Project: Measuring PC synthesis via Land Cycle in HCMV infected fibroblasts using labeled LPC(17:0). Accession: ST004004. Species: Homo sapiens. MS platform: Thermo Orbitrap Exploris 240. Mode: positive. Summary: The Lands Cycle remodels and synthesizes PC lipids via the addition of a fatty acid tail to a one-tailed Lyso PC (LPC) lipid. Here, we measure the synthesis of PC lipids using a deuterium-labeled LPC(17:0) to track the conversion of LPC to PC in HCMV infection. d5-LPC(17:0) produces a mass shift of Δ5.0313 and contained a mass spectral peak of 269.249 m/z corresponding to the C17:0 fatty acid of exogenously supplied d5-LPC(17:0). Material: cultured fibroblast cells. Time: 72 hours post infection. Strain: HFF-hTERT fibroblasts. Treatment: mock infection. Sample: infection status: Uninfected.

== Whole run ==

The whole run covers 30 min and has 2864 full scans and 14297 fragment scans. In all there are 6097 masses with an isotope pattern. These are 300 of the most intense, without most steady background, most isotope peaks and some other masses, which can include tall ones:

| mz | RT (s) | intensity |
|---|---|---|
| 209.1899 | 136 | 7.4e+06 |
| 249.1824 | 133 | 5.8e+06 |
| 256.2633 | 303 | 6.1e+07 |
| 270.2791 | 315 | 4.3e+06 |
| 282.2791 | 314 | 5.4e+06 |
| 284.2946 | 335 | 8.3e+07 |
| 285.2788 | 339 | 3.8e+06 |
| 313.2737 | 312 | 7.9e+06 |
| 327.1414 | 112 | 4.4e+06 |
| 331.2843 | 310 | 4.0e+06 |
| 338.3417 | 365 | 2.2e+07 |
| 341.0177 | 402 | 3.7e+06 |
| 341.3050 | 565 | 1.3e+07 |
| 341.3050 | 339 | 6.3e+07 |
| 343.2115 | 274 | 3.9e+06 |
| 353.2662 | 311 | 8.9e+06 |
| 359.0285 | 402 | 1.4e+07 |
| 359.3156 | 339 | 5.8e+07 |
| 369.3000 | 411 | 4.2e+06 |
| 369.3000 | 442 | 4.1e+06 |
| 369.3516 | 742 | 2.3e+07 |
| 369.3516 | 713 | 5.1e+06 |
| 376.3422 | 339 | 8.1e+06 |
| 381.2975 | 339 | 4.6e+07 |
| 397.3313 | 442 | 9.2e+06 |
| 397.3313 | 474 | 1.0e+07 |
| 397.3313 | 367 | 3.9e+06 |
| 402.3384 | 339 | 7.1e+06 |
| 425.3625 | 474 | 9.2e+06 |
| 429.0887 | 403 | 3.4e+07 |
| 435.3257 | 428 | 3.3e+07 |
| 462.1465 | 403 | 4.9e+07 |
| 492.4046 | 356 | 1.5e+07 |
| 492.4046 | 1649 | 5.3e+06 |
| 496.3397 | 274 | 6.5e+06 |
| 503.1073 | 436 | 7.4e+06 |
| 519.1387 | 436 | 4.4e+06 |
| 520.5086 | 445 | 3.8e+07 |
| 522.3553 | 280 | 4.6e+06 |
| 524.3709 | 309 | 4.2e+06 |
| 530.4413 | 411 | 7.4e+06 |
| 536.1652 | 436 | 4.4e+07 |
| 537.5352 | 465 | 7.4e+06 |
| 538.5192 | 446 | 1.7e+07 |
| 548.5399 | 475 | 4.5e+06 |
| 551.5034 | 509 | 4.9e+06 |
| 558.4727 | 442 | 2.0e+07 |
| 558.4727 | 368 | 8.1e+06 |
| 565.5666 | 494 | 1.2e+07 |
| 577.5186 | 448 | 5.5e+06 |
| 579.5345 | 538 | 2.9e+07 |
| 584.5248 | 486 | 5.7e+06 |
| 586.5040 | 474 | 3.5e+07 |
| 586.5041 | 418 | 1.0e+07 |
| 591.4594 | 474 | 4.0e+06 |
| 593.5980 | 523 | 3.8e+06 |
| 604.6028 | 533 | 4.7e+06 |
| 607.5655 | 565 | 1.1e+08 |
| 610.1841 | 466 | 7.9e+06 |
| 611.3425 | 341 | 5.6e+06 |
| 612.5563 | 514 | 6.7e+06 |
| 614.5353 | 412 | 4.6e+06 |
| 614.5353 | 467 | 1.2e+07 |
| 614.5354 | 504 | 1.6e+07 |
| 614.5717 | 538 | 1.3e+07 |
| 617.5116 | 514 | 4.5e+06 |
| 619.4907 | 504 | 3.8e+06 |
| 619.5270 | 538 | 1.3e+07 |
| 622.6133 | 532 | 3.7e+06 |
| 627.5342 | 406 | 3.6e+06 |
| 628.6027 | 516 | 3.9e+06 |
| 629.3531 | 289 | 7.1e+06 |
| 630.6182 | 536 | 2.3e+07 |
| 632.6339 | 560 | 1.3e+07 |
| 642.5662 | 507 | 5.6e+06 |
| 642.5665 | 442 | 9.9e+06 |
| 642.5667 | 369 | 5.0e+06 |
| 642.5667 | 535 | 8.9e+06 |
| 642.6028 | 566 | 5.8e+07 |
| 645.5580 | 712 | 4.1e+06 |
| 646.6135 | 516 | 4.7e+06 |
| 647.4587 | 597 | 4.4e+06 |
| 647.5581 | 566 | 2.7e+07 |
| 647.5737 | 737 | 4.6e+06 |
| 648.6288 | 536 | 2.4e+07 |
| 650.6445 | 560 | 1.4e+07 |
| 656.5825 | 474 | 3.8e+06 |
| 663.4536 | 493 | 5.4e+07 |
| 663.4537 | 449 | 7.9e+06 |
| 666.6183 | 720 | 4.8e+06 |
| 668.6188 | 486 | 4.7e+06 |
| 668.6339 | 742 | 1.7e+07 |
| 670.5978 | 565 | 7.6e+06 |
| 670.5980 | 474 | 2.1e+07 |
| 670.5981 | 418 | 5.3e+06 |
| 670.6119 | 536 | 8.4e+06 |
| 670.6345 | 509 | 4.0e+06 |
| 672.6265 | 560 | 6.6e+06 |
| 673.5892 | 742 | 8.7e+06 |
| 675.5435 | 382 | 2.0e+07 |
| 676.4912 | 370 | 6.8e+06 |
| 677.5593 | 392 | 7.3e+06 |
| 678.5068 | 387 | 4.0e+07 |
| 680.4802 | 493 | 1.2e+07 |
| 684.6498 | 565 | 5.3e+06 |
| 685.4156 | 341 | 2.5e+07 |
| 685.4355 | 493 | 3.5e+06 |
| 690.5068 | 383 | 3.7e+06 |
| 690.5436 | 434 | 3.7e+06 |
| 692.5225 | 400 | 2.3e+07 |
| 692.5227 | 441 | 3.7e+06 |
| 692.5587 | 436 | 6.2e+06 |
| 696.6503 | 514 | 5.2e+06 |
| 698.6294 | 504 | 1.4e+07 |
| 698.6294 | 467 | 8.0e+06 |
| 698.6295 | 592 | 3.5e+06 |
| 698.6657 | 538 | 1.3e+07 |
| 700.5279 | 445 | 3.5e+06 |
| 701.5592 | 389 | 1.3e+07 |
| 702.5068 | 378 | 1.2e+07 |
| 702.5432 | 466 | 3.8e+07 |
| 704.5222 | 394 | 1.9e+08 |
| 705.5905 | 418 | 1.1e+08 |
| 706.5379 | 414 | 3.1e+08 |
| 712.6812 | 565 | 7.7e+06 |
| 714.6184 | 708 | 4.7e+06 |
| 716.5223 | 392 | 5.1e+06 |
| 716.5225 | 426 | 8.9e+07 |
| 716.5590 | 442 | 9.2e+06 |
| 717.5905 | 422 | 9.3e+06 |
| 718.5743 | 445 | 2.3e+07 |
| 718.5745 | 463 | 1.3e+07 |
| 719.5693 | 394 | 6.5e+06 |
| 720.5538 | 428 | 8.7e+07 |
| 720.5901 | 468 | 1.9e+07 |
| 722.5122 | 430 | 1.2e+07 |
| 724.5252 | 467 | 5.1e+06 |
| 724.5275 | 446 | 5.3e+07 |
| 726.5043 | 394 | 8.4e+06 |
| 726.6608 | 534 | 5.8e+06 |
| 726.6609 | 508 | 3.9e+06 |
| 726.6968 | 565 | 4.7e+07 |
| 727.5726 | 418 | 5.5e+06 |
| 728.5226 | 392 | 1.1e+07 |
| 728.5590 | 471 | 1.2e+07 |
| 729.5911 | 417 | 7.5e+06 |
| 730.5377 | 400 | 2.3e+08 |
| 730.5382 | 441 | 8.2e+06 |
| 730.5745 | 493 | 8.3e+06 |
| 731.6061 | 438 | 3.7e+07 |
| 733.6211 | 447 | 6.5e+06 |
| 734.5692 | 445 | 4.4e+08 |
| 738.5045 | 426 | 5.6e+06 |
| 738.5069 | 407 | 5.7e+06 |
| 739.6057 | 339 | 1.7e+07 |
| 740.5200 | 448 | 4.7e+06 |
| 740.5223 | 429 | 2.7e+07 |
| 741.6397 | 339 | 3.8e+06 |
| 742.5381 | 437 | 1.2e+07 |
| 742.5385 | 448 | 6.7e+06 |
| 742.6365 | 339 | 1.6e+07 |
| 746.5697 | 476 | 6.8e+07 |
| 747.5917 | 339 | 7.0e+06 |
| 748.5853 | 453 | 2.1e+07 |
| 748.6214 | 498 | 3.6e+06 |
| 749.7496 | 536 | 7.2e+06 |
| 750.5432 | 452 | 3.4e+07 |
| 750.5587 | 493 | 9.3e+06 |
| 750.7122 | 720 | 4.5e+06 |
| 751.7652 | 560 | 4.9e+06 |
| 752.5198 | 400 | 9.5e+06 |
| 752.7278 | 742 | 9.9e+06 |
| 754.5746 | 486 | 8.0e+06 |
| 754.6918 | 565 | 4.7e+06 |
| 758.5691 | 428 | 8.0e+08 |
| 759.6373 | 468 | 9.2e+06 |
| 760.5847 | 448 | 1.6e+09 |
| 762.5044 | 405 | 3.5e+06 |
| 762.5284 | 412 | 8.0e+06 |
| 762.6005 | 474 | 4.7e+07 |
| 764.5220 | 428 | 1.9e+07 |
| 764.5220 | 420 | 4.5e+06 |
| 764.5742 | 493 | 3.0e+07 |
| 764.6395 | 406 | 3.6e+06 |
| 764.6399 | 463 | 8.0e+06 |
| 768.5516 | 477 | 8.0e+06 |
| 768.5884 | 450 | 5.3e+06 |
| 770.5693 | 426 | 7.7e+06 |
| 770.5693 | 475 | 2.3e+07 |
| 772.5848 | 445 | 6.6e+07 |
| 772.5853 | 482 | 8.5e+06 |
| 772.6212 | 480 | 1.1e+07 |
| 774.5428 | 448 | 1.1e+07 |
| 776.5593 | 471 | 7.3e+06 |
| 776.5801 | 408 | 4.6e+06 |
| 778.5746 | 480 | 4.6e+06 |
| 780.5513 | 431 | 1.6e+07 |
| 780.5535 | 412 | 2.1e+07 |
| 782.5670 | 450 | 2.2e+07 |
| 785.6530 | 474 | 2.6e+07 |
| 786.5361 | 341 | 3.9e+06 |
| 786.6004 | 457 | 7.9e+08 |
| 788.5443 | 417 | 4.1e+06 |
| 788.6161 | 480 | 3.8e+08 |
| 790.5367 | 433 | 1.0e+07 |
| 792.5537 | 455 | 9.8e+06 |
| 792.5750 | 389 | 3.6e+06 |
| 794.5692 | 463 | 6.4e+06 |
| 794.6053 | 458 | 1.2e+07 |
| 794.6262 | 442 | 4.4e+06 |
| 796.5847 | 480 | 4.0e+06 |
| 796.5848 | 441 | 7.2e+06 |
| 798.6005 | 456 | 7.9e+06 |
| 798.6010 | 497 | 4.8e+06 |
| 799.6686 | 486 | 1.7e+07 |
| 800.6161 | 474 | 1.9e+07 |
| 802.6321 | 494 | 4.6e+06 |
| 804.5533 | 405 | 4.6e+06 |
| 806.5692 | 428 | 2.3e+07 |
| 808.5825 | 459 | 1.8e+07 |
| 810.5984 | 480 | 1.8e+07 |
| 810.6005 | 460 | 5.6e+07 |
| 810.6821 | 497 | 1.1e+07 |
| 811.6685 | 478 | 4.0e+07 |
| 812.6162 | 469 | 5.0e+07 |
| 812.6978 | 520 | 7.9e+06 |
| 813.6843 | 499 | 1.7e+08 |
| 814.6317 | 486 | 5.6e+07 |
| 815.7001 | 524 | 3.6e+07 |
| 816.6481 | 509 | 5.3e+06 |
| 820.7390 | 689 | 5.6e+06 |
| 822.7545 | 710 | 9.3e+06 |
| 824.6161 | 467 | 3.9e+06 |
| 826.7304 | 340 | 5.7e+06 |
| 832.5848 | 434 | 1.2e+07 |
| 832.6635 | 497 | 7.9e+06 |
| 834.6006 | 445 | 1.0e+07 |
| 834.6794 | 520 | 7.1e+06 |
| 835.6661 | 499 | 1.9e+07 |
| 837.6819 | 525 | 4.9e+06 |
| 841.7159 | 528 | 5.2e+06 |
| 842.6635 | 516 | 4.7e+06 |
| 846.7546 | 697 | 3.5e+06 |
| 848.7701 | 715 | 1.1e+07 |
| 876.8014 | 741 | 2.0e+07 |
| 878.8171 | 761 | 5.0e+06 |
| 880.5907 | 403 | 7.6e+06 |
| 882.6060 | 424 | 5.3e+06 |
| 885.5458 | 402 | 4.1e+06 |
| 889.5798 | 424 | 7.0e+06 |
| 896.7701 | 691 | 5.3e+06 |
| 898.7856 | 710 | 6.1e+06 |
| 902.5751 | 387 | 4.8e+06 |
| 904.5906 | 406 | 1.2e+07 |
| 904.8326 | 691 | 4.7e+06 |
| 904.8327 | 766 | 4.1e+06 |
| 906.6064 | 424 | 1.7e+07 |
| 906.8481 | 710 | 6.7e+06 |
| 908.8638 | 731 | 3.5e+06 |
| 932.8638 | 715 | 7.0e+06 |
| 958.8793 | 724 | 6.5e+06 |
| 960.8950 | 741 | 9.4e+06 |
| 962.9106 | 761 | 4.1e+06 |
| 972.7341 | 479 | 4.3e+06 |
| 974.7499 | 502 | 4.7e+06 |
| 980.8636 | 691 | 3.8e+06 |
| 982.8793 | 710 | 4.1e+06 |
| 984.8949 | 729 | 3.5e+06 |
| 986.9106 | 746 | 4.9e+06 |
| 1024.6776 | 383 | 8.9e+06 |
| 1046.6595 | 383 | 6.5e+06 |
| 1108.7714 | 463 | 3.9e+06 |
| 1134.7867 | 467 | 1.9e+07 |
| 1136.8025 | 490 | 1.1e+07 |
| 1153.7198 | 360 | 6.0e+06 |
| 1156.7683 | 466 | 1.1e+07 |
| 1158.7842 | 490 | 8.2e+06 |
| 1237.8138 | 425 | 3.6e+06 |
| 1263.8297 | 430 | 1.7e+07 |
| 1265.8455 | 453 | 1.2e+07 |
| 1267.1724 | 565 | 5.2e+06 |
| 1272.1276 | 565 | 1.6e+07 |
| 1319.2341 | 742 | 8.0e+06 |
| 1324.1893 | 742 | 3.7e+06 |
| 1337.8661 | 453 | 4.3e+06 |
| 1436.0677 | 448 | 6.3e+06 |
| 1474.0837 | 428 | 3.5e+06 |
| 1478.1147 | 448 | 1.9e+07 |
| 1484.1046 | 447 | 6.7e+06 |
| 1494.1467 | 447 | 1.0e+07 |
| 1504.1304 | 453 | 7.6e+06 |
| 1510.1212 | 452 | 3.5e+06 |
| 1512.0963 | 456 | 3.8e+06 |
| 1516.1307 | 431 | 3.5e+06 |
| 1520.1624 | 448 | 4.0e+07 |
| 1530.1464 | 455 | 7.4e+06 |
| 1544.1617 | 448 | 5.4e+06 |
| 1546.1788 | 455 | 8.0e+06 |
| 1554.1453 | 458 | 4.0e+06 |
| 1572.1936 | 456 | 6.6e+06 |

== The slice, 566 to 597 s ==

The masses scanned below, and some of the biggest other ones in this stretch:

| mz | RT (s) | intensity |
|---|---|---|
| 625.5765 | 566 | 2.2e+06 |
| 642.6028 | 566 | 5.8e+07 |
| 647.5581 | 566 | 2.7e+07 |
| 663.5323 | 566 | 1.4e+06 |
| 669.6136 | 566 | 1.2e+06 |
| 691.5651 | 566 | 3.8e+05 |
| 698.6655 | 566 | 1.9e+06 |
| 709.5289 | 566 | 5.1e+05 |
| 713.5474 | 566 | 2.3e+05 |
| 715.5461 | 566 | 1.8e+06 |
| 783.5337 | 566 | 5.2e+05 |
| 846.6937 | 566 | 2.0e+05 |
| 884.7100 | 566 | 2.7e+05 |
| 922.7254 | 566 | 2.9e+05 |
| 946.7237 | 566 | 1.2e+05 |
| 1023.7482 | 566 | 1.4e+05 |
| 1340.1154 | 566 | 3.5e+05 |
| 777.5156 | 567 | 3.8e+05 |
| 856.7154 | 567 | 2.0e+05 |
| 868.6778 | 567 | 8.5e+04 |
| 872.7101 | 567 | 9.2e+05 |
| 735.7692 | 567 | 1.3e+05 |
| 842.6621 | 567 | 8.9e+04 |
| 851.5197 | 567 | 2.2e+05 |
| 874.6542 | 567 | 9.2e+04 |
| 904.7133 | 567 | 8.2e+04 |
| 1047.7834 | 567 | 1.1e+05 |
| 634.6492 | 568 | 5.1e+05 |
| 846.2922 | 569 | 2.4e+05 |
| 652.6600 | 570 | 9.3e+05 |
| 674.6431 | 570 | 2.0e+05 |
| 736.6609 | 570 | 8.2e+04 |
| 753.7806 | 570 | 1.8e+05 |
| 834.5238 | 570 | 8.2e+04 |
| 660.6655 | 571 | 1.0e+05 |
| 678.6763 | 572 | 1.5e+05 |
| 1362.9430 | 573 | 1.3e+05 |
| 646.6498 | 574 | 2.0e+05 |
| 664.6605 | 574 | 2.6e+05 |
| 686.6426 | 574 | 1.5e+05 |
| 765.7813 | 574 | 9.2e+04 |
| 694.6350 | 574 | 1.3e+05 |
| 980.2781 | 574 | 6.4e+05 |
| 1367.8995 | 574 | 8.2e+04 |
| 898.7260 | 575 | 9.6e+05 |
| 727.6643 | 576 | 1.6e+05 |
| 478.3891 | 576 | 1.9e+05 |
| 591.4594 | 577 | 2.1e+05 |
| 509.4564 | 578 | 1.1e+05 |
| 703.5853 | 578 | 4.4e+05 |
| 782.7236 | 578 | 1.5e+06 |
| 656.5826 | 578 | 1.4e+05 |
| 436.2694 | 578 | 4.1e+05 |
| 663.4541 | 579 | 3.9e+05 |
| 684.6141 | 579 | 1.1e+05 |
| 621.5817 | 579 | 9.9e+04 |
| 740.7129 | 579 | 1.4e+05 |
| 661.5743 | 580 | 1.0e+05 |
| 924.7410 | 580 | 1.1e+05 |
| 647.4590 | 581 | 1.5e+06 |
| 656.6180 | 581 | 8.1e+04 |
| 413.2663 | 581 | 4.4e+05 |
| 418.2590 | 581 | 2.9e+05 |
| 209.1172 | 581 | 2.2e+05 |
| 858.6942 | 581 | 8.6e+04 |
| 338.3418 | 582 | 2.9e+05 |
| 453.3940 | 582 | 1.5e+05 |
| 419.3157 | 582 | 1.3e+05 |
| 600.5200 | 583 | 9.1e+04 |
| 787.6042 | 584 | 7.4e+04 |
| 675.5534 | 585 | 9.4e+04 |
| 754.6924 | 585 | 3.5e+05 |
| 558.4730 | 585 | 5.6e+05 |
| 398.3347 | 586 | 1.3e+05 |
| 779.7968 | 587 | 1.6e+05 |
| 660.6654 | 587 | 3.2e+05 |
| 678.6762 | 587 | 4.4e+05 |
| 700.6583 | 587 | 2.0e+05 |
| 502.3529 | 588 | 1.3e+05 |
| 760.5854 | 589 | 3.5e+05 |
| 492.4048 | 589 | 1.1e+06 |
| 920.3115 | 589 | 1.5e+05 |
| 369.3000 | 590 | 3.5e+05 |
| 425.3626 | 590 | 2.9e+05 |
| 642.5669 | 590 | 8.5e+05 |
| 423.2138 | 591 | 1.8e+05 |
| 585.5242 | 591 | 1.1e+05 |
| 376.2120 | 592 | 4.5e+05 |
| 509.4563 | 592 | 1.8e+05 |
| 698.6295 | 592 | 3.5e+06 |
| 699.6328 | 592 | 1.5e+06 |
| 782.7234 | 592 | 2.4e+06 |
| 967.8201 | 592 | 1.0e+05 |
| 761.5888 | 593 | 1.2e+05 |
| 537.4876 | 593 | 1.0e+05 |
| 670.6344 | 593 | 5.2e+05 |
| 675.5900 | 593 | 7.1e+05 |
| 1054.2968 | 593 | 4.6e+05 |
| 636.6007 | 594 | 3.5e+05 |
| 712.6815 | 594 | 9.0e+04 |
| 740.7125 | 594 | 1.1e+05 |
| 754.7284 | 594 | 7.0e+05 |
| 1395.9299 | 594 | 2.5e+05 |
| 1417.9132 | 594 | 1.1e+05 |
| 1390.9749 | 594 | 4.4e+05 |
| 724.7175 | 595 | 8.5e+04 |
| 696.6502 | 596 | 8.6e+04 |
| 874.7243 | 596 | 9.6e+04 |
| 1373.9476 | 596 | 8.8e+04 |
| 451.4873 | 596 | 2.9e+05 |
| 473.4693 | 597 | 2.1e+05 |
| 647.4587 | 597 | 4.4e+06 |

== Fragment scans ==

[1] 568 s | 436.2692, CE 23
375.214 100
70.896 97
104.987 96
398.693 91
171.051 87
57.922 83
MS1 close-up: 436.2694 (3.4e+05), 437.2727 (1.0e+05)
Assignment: Ion formula probably C24H38NO6+. A better scan would help confirm this. Much of the strong signal is not assigned to this ion.

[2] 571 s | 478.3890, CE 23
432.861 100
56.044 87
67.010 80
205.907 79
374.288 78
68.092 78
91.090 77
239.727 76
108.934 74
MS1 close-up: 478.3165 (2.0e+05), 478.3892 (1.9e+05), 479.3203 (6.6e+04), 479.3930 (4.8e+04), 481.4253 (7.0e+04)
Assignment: Ion formula probably C29H52NO4+. A better scan would help confirm this. Much of the strong signal is not assigned to this ion. The spectrum may be mixed.

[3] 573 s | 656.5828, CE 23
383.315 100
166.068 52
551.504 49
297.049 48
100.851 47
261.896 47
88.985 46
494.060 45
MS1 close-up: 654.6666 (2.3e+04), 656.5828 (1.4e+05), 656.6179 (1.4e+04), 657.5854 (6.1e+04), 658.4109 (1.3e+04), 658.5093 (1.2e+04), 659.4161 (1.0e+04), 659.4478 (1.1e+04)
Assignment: Ion formula probably C39H78NO6+.

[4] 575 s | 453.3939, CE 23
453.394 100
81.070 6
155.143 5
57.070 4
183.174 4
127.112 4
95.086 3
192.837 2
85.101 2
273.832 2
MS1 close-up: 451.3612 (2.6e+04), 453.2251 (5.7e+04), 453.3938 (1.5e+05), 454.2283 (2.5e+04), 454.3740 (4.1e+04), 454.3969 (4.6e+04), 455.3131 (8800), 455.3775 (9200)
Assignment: Ion formula probably C28H53O4+. (p = 0.79).
Ranked candidates for C28H52O4 [M+H]+:
- CC(C)CCCCCCCCOC(=O)C1CCCCC1C(=O)OCCCCCCC(C)C: 0.05
- CC(C)CCCCCCCCCOC(=O)C1CCCCC1C(=O)OCCCCCC(C)C: 0.04
- bis(3,7-dimethyloctyl) cyclohexane-1,2-dicarboxylate, CC(C)CCCC(C)CCOC(=O)C1CCCCC1C(=O)OCCC(C)CCCC(C)C: 0.03
- none of these: 0.88
Fragment ions:
- 57.070 = C4H9+
- 81.070 = C6H9+
- 85.101 = C6H13+
- 95.086 = C7H11+
- 127.112 = C8H15O+
- 155.143 = C10H19O+
- 183.174 = C12H23O+
- 453.394 = C28H53O4+ (precursor)

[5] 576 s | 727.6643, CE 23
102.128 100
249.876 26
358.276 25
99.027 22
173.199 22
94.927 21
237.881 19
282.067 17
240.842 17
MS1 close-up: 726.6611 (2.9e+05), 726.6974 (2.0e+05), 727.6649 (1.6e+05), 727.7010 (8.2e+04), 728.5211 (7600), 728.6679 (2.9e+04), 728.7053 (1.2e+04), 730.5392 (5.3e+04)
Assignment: Ion formula probably C44H88NO6+. The selected precursor is its M+1 isotope peak.

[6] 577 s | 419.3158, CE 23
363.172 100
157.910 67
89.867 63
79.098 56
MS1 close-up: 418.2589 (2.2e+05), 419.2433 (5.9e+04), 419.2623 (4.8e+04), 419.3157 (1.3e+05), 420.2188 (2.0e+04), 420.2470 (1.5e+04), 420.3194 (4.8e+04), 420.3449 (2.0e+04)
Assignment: Ion formula probably C26H43O4+. A better scan would help confirm this. Much of the strong signal is not assigned to this ion.

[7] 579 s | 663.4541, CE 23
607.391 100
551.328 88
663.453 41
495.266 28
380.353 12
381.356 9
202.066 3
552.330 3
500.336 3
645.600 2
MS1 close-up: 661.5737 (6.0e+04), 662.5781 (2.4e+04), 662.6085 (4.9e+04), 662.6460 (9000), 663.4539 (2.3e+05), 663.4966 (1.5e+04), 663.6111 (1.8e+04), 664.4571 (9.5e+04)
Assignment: [M+H]+ of C42H63O4P, probably Tris(2,4-di-tert-butylphenyl)phosphate, CC(C)(C)c1ccc(OP(=O)(Oc2ccc(C(C)(C)C)cc2C(C)(C)C)Oc2ccc(C(C)(C)C)cc2C(C)(C)C)c(C(C)(C)C)c1. (p = 0.78).
Ranked candidates for C42H63O4P [M+H]+:
- Tris(2,4-di-tert-butylphenyl)phosphate, CC(C)(C)c1ccc(OP(=O)(Oc2ccc(C(C)(C)C)cc2C(C)(C)C)Oc2ccc(C(C)(C)C)cc2C(C)(C)C)c(C(C)(C)C)c1: 0.78
- none of these: 0.22
Fragment ions:
- 495.266 = C30H40O4P+
- 551.328 = C34H48O4P+
- 607.391 = C38H56O4P+ (C4H8 lost)
- 663.453 = C42H64O4P+ (precursor)

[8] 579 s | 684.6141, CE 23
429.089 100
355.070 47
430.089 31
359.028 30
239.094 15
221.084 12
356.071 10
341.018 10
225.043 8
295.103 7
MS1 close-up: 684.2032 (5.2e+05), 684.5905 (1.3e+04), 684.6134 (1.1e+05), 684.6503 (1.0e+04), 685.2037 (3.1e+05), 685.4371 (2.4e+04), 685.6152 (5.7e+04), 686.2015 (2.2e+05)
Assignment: Reads as siloxane background ion. (p = 0.95) The spectrum may be mixed.

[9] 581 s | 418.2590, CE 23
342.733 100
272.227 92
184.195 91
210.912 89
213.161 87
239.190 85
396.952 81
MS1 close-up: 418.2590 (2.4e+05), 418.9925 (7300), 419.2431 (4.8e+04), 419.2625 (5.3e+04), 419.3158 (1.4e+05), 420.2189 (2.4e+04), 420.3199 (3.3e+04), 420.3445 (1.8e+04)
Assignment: Ion formula probably C24H36NO5+. A better scan would help confirm this. Much of the strong signal is not assigned to this ion.

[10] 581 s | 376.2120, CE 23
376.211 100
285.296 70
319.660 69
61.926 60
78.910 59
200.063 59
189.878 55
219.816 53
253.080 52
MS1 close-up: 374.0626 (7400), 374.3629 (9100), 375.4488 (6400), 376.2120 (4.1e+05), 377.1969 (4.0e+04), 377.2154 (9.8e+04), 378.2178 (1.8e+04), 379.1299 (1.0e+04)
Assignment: Ion formula probably C21H30NO5+. A better scan would help confirm this. Much of the strong signal is not assigned to this ion.

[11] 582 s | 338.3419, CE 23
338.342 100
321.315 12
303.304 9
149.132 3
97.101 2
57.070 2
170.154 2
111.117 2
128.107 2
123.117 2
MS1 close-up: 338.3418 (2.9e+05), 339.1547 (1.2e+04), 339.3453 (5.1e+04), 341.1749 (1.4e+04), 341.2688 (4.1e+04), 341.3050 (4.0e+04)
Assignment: Tentatively the lipid FA 22:1 amide (C22H43NO, [M+H]+). (p = 0.60).
Fragment ions:
- 57.070 = C4H9+
- 97.101 = C7H13+
- 111.117 = C8H15+
- 123.117 = C9H15+
- 128.107 = C7H14NO+
- 149.132 = C11H17+
- 170.154 = C10H20NO+
- 303.304 = C22H39+ (H2O + NH3 lost)
- 321.315 = C22H41O+ (NH3 lost)
- 338.342 = C22H44NO+ (precursor)

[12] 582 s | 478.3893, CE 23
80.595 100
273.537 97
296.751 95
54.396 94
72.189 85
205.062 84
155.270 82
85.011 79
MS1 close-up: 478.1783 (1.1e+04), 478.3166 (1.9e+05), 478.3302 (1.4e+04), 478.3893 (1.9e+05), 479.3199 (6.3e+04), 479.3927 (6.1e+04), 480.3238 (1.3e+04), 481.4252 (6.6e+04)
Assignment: Ion formula probably C29H52NO4+. A better scan would help confirm this. Much of the strong signal is not assigned to this ion. The spectrum may be mixed.

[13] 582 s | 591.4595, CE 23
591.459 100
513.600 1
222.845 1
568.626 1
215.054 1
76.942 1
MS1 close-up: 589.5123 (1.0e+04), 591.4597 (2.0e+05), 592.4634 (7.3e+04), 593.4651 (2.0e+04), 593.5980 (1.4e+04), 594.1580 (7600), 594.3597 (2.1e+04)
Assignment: Ion formula probably C34H64NaO6+. A better scan would help confirm this.

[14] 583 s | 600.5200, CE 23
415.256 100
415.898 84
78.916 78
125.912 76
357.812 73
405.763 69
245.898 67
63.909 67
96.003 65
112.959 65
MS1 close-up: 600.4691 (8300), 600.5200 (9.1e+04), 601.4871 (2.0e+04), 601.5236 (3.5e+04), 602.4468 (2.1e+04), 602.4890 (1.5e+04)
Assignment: Reads as inorganic or metal-containing ion. (p = 0.65)

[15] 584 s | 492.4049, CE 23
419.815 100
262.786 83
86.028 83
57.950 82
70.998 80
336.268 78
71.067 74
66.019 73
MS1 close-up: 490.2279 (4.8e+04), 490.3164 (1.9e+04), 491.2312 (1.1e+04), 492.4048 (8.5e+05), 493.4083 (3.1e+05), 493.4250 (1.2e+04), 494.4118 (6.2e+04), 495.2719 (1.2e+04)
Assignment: Ion formula probably C30H54NO4+. A better scan would help confirm this. Much of the strong signal is not assigned to this ion.

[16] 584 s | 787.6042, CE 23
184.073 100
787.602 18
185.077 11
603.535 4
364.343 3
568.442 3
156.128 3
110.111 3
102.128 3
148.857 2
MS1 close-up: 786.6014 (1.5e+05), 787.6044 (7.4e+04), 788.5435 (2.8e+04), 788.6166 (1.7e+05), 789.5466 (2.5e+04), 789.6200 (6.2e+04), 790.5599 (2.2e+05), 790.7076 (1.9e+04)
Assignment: The ion is C44H85NO8P+. (p = 0.98) Likely class: Glycerophospholipids. The selected precursor is its M+1 isotope peak.

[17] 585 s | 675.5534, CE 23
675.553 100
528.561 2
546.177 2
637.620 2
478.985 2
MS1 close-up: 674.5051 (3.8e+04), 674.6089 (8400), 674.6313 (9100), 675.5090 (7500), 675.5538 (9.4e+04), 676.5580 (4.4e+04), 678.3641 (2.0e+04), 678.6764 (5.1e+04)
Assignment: The ion is C40H76NaO6+. Another ion of the same compound would help confirm this.

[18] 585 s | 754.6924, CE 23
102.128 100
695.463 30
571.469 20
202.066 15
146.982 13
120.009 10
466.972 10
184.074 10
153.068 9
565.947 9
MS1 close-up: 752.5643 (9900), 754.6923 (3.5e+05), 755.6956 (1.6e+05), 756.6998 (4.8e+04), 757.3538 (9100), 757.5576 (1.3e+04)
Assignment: Ion formula probably C46H92NO6+. A better scan would help confirm this. (p = 0.90)

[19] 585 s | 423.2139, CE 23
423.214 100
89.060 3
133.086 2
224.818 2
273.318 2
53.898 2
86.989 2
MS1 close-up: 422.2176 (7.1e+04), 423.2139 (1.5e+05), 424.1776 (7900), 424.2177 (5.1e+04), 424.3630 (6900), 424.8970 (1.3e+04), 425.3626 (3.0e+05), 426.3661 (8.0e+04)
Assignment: Ion formula probably C24H32NaO5+. Another ion of the same compound would help confirm this.

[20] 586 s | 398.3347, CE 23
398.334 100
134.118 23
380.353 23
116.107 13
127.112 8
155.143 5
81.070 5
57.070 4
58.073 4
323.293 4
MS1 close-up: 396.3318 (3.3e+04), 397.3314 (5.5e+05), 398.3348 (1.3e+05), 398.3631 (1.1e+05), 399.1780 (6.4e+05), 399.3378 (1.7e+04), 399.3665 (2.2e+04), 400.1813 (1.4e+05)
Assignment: The ion is C24H45O4+. The selected precursor is its M+1 isotope peak.

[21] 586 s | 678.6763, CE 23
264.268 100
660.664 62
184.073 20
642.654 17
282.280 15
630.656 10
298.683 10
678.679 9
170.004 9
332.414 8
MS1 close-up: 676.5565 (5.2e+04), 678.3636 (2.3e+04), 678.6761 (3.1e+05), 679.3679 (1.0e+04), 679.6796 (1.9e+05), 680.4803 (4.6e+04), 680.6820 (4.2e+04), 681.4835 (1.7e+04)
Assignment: Fragments are those of a ceramide. Mass fits Cer 18:1;O2/26:0, C44H87NO3, as [M+H]+. Double-bond positions are not determined.
Fragment ions:
- 264.268 = C18H34N+
- 630.656 = C43H84NO+ (CH4O2 lost)
- 642.654 = C44H84NO+ (2 H2O lost)
- 660.664 = C44H86NO2+ (H2O lost)
- 678.679 = C44H88NO3+ (precursor)

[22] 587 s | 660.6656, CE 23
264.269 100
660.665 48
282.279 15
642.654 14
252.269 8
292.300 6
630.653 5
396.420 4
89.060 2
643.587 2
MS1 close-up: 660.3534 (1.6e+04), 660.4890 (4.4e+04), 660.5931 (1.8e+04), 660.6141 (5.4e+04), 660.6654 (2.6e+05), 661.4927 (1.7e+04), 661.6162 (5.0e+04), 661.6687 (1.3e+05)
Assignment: Elutes with scan 21, and the two masses fit one molecule, C44H87NO3, as [M+H]+ there and [M+H-H2O]+ here. The ion is then C44H86NO2+.
Fragment ions:
- 252.269 = C17H34N+
- 264.269 = C18H34N+
- 282.279 = C18H36NO+
- 292.300 = C20H38N+
- 630.653 = C43H84NO+ (CH2O lost)
- 642.654 = C44H84NO+ (H2O lost)
- 660.665 = C44H86NO2+ (precursor)

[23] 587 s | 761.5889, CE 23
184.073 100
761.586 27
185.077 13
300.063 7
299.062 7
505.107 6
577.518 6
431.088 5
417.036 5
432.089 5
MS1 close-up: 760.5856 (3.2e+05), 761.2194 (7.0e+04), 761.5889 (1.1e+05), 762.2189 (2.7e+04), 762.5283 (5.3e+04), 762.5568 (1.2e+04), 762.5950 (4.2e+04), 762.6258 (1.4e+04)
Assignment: Lipid PC 34:1 (C42H82NO8P, [M+H]+); chains and positions are not fixed. The selected precursor is its M+1 isotope peak. (p = 0.90)

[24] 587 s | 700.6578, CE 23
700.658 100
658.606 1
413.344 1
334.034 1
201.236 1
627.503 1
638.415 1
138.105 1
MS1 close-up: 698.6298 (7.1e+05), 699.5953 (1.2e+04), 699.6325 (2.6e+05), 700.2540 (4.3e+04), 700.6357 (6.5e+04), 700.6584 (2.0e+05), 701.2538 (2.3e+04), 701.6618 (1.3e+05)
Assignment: Appears at about the same time as scan 21, and together they fit one molecule, C44H87NO3, as [M+H]+ there and [M+Na]+ here. The ion is then C44H87NNaO3+.

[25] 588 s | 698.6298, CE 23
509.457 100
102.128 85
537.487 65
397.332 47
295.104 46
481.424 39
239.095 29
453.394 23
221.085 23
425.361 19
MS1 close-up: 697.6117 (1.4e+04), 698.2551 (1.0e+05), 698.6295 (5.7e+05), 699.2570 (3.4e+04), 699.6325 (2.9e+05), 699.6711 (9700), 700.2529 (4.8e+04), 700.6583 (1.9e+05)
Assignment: The ion is C42H84NO6+. (p = 0.99). Likely class: Glycerolipids.
Fragment ions:
- 397.332 = C24H45O4+
- 425.361 = C26H49O4+
- 453.394 = C28H53O4+
- 481.424 = C30H57O4+
- 509.457 = C32H61O4+
- 537.487 = C34H65O4+

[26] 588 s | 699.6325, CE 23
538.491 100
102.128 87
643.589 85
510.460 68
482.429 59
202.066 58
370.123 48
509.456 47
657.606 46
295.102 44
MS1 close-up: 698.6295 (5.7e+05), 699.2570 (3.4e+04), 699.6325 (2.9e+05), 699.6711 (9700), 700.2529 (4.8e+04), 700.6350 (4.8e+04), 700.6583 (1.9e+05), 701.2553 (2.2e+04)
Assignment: The ion is C42H84NO6+. The selected precursor is its M+1 isotope peak.

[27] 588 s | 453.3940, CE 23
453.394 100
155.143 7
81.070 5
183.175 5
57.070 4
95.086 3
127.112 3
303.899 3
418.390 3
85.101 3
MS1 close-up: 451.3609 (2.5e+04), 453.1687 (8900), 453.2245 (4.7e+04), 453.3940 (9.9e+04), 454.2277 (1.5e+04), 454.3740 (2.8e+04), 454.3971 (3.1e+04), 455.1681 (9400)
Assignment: Ion formula probably C28H53O4+. (p = 0.74).
Fragment ions:
- 57.070 = C4H9+
- 81.070 = C6H9+
- 85.101 = C6H13+
- 95.086 = C7H11+
- 127.112 = C8H15O+
- 155.143 = C10H19O+
- 183.175 = C12H23O+
- 453.394 = C28H53O4+ (precursor)

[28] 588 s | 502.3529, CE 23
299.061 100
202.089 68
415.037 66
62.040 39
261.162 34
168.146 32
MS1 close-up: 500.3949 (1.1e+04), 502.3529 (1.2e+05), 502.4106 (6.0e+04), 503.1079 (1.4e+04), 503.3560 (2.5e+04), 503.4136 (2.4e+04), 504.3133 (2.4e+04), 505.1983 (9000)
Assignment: Reads as siloxane background ion. A better scan would help confirm this. (p = 0.93)

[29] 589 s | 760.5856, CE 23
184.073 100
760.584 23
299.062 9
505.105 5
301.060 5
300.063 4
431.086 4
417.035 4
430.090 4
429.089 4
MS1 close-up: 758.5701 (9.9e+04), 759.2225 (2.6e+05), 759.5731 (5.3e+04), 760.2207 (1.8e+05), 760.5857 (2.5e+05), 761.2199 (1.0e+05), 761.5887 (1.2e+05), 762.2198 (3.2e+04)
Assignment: Ion C42H83NO8P+, likely [M+H]+ of C42H82NO8P; structure open. (p = 0.95). Likely class: Glycerophospholipids.
Fragment ions:
- 184.073 = C5H15NO4P+
- 760.584 = C42H83NO8P+ (precursor)

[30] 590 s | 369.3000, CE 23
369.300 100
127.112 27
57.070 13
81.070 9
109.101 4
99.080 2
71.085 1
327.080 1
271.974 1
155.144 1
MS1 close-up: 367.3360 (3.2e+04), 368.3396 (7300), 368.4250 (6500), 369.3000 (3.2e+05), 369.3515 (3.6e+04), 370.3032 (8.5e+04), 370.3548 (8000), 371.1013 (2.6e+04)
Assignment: The ion is C22H41O4+. (p = 1.00). Likely class: Fatty Acyls. May be an in-source fragment.
Fragment ions:
- 57.070 = C4H9+
- 81.070 = C6H9+
- 99.080 = C6H11O+
- 109.101 = C8H13+
- 127.112 = C8H15O+
- 369.300 = C22H41O4+ (precursor)

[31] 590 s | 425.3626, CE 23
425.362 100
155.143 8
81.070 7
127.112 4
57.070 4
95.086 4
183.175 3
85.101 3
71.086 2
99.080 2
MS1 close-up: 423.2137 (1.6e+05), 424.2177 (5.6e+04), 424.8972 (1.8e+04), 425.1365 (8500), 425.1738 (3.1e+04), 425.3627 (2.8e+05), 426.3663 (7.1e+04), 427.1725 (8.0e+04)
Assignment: The ion is C26H49O4+. May be an in-source fragment. (p = 1.00).
Fragment ions:
- 57.070 = C4H9+
- 71.086 = C5H11+
- 81.070 = C6H9+
- 85.101 = C6H13+
- 95.086 = C7H11+
- 99.080 = C6H11O+
- 127.112 = C8H15O+
- 155.143 = C10H19O+
- 183.175 = C12H23O+
- 425.362 = C26H49O4+ (precursor)

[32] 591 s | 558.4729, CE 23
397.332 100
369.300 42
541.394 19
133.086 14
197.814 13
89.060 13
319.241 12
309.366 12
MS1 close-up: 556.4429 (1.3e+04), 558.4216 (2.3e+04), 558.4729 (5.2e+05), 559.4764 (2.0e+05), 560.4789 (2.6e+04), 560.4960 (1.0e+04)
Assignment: Ion formula probably C32H64NO6+.
Fragment ions:
- 369.300 = C22H41O4+
- 397.332 = C24H45O4+

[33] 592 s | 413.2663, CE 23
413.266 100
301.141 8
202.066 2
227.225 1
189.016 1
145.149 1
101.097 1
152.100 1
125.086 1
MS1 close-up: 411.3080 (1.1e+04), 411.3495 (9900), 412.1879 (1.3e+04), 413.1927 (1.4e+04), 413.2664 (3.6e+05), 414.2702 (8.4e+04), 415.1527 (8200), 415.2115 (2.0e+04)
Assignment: Tentatively Dioctyl Phthalate, CCCCCCCCOC(=O)c1ccccc1C(=O)OCCCCCCCC or a related isomer (C24H38O4, [M+Na]+). (p = 0.61). Likely class: Benzene and substituted derivatives.
Fragment ions:
- 189.016 = C8H6NaO4+
- 301.141 = C16H22NaO4+
- 413.266 = C24H38NaO4+ (precursor)

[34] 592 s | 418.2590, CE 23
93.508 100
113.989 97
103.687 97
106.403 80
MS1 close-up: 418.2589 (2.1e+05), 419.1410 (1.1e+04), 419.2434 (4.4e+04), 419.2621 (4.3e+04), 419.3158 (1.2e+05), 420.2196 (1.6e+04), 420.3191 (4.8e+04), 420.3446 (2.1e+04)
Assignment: Ion formula probably C24H36NO5+. A better scan would help confirm this. Much of the strong signal is not assigned to this ion.

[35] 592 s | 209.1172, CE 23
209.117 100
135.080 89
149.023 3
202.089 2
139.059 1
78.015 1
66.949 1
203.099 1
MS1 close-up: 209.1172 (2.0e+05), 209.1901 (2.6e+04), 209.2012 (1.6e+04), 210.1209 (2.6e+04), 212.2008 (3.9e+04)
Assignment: The ion is C12H17O3+. (p = 0.96).
Fragment ions:
- 135.080 = C9H11O+ (C3H6O2 lost)
- 209.117 = C12H17O3+ (precursor)

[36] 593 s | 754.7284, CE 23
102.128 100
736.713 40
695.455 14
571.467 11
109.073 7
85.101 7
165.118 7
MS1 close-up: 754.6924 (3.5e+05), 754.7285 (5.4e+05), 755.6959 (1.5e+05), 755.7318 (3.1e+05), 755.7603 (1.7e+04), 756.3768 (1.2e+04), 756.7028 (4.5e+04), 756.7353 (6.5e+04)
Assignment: Likely the lipid Cer 47:0;O4 (C47H95NO5, [M+H]+). A better scan would help confirm this. (p = 0.71).
Fragment ions:
- 85.101 = C6H13+
- 102.128 = C6H16N+

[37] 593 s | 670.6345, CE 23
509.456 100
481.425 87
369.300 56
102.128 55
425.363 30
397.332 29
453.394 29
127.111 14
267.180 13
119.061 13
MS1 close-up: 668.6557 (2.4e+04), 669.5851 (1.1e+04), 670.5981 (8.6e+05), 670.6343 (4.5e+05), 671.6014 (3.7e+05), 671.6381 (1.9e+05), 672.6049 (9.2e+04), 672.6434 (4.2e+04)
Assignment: Not annotated. The spectrum may be mixed.

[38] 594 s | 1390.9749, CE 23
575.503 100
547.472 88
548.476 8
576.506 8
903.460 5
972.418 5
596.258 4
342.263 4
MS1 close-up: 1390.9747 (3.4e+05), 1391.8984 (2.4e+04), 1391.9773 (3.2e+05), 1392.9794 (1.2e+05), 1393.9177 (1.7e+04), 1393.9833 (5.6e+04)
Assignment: Ion formula probably C75H142NO17P2+. Much of the strong signal is not assigned to this ion.

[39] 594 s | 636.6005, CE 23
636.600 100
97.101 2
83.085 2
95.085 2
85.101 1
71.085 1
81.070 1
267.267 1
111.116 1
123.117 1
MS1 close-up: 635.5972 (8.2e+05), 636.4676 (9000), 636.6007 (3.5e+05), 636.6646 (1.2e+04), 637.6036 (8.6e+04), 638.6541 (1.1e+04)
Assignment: Ion formula probably C41H79O4+.

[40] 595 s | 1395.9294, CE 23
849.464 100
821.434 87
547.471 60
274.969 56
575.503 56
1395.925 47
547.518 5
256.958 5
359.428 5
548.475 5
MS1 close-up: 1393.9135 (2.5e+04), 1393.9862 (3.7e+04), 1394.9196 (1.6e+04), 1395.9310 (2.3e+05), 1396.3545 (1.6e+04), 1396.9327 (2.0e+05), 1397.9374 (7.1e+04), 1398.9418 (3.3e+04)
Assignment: Comes out with scan 38, and the two masses fit one molecule, C75H138O17P2, as [M+NH4]+ there and [M+Na]+ here. The ion is then C75H138NaO17P2+.

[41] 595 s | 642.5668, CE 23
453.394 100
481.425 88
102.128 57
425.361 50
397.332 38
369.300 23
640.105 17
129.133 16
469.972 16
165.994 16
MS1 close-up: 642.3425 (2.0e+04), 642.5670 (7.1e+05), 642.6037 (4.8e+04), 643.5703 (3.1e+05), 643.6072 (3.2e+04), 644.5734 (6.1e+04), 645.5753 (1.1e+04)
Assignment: The ion is C38H76NO6+. (p = 0.99).
Fragment ions:
- 369.300 = C22H41O4+
- 397.332 = C24H45O4+
- 425.361 = C26H49O4+
- 453.394 = C28H53O4+
- 481.425 = C30H57O4+

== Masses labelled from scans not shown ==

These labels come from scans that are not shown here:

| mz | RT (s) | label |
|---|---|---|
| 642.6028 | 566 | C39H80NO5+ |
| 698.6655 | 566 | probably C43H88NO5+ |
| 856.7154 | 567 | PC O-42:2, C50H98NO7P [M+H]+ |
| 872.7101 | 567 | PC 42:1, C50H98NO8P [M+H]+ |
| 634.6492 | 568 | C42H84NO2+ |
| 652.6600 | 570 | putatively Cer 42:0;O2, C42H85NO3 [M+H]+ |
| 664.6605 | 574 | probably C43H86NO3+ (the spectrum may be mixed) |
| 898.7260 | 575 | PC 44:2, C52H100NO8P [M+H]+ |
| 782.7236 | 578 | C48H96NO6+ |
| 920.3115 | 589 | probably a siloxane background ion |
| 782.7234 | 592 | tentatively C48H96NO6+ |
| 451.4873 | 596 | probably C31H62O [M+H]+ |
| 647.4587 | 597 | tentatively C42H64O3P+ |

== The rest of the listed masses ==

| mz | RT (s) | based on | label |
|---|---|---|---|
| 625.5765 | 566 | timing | probably [M+H]+ of the molecule that gives 642.6028 (C39H76O5) |
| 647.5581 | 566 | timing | probably [M+Na]+ of the molecule that gives 642.6028 (C39H76O5) |
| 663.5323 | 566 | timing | probably [M+K]+ of the molecule that gives 642.6028 (C39H76O5) |
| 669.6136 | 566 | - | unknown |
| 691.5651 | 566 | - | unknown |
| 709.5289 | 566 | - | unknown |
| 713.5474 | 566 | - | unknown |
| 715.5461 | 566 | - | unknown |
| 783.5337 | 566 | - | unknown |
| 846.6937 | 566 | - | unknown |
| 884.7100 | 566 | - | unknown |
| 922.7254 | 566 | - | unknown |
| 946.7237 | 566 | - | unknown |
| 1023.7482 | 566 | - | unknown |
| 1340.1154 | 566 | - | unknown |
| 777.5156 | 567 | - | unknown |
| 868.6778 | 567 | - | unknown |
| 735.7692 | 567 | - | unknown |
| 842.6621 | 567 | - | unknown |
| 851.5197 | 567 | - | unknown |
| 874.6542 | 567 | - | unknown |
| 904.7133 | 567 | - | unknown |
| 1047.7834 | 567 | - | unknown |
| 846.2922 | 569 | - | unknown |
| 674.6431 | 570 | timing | probably [M+Na]+ of the molecule that gives 652.6600 (putatively Cer 42:0;O2) |
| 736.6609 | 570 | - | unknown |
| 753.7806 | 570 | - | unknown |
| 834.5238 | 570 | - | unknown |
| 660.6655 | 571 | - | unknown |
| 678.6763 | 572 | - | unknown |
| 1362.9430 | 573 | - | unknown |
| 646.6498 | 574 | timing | probably [M+H-H2O]+ of the molecule that gives 664.6605 (C43H85NO3) |
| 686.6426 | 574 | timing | probably [M+Na]+ of the molecule that gives 664.6605 (C43H85NO3) |
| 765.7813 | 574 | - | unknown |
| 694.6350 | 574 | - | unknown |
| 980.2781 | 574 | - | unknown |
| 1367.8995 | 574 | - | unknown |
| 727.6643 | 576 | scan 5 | perhaps an isotope peak of C44H88NO6+ |
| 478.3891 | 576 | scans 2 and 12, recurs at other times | tentatively C29H52NO4+ (the spectrum may be mixed) (perhaps background, or a peak's tail) |
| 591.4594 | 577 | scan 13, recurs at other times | tentatively C34H64NaO6+ (perhaps background, or a peak's tail) |
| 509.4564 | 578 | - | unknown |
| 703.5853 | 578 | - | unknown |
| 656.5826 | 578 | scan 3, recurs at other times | tentatively C39H78NO6+ (perhaps background, or a peak's tail) |
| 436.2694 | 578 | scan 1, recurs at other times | tentatively C24H38NO6+ (the spectrum may be mixed) (perhaps background, or a peak's tail) |
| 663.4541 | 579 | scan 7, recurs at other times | likely Tris(2,4-di-tert-butylphenyl)phosphate, C42H63O4P [M+H]+, usually a lab contaminant (perhaps background, or a peak's tail) |
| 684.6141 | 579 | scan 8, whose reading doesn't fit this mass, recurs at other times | unknown (perhaps background, or a peak's tail) |
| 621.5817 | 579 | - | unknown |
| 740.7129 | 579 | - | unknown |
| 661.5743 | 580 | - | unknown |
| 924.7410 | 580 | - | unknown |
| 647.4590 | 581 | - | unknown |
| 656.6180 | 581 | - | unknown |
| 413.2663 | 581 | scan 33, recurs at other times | tentatively Dioctyl Phthalate or an isomer, C24H38O4 [M+Na]+, usually a lab contaminant (perhaps background, or a peak's tail) |
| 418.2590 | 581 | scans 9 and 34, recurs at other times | tentatively C24H36NO5+ (the spectrum may be mixed) (perhaps background, or a peak's tail) |
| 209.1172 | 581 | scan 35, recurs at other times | C12H17O3+ (perhaps background, or a peak's tail) |
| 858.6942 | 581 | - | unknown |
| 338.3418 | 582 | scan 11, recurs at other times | tentatively FA 22:1 amide, C22H43NO [M+H]+, usually a lab contaminant (perhaps background, or a peak's tail) |
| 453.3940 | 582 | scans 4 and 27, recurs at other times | tentatively C28H53O4+ (perhaps background, or a peak's tail) |
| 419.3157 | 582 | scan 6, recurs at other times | tentatively C26H43O4+ (the spectrum may be mixed) (perhaps background, or a peak's tail) |
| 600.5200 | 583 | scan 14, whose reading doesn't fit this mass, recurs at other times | unknown (perhaps background, or a peak's tail) |
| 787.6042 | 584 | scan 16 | perhaps an isotope peak of C44H85NO8P+ |
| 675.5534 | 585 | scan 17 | probably C40H76NaO6+ |
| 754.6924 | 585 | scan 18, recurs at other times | tentatively C46H92NO6+ (perhaps background, or a peak's tail) |
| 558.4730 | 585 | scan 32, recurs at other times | tentatively C32H64NO6+ (perhaps background, or a peak's tail) |
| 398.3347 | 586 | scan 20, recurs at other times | perhaps an isotope peak of C24H45O4+ (perhaps background, or a peak's tail) |
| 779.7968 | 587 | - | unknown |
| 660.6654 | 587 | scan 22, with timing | probably [M+H-H2O]+ of the molecule that gives 678.6762 (Cer 18:1;O2/26:0) |
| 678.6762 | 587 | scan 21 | Cer 18:1;O2/26:0, C44H87NO3 [M+H]+ |
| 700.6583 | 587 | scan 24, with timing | probably [M+Na]+ of the molecule that gives 678.6762 (Cer 18:1;O2/26:0) |
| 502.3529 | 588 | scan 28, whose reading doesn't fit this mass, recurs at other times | unknown (perhaps background, or a peak's tail) |
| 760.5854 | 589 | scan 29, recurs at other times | probably C42H82NO8P [M+H]+ (perhaps background, or a peak's tail) |
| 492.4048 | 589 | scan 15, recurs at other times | tentatively C30H54NO4+ (the spectrum may be mixed) (perhaps background, or a peak's tail) |
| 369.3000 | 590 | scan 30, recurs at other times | C22H41O4+ (perhaps background, or a peak's tail) |
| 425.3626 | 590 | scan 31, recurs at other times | C26H49O4+ (perhaps background, or a peak's tail) |
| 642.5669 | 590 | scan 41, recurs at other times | C38H76NO6+ (perhaps background, or a peak's tail) |
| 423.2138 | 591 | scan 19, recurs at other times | tentatively C24H32NaO5+ (perhaps background, or a peak's tail) |
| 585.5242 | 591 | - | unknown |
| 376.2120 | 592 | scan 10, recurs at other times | tentatively C21H30NO5+ (the spectrum may be mixed) (perhaps background, or a peak's tail) |
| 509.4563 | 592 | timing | probably an in-source fragment of the molecule that gives 698.6295 (C42H84NO6+) |
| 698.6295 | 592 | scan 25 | C42H84NO6+ |
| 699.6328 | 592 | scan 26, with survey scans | probably an isotope peak of 698.6295 |
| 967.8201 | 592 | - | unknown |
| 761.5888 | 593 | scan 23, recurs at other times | perhaps an isotope peak of C42H83NO8P+ (perhaps background, or a peak's tail) |
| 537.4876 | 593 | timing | probably an in-source fragment of the molecule that gives 698.6295 (C42H84NO6+) |
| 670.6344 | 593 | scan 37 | unknown |
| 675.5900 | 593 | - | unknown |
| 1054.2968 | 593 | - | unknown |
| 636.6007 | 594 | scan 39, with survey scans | probably an isotope peak of 635.5973 |
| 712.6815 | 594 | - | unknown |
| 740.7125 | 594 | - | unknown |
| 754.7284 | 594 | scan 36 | likely Cer 47:0;O4, C47H95NO5 [M+H]+ |
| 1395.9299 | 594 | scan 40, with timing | probably [M+Na]+ of the molecule that gives 1390.9749 (tentatively C75H138O17P2) |
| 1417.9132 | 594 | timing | probably [M+2Na-H]+ of the molecule that gives 1390.9749 (tentatively C75H138O17P2) |
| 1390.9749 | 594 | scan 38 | tentatively C75H142NO17P2+ (the spectrum may be mixed), which with 1373.9476, 1395.9299 and 1417.9132 fits [M+NH4]+ of C75H138O17P2 |
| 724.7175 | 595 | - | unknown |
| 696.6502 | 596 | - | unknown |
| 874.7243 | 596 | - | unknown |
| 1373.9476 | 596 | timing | probably [M+H]+ of the molecule that gives 1390.9749 (tentatively C75H138O17P2) |
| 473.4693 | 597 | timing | probably [M+Na]+ of the molecule that gives 451.4873 (C31H62O) |

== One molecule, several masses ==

- At 566 s, 4 masses probably come from one molecule, C39H76O5: 642.6028 [M+NH4]+, 625.5765 [M+H]+, 647.5581 [M+Na]+ and 663.5323 [M+K]+.
- At 570 s, 2 masses probably come from one molecule, putatively Cer 42:0;O2 (C42H85NO3): 652.6600 [M+H]+ and 674.6431 [M+Na]+.
- At 574 s, 3 masses probably come from one molecule, C43H85NO3: 664.6605 [M+H]+, 686.6426 [M+Na]+ and 646.6498 [M+H-H2O]+.
- At 587 s, 3 masses probably come from one molecule, Cer 18:1;O2/26:0 (C44H87NO3): 678.6762 [M+H]+, 700.6583 [M+Na]+ and 660.6654 [M+H-H2O]+.
- At 594 s, 4 masses probably come from one molecule, C75H138O17P2: 1390.9749 [M+NH4]+, 1373.9476 [M+H]+, 1395.9299 [M+Na]+ and 1417.9132 [M+2Na-H]+.
- At 596 s, 2 masses probably come from one molecule, C31H62O: 451.4873 [M+H]+ and 473.4693 [M+Na]+.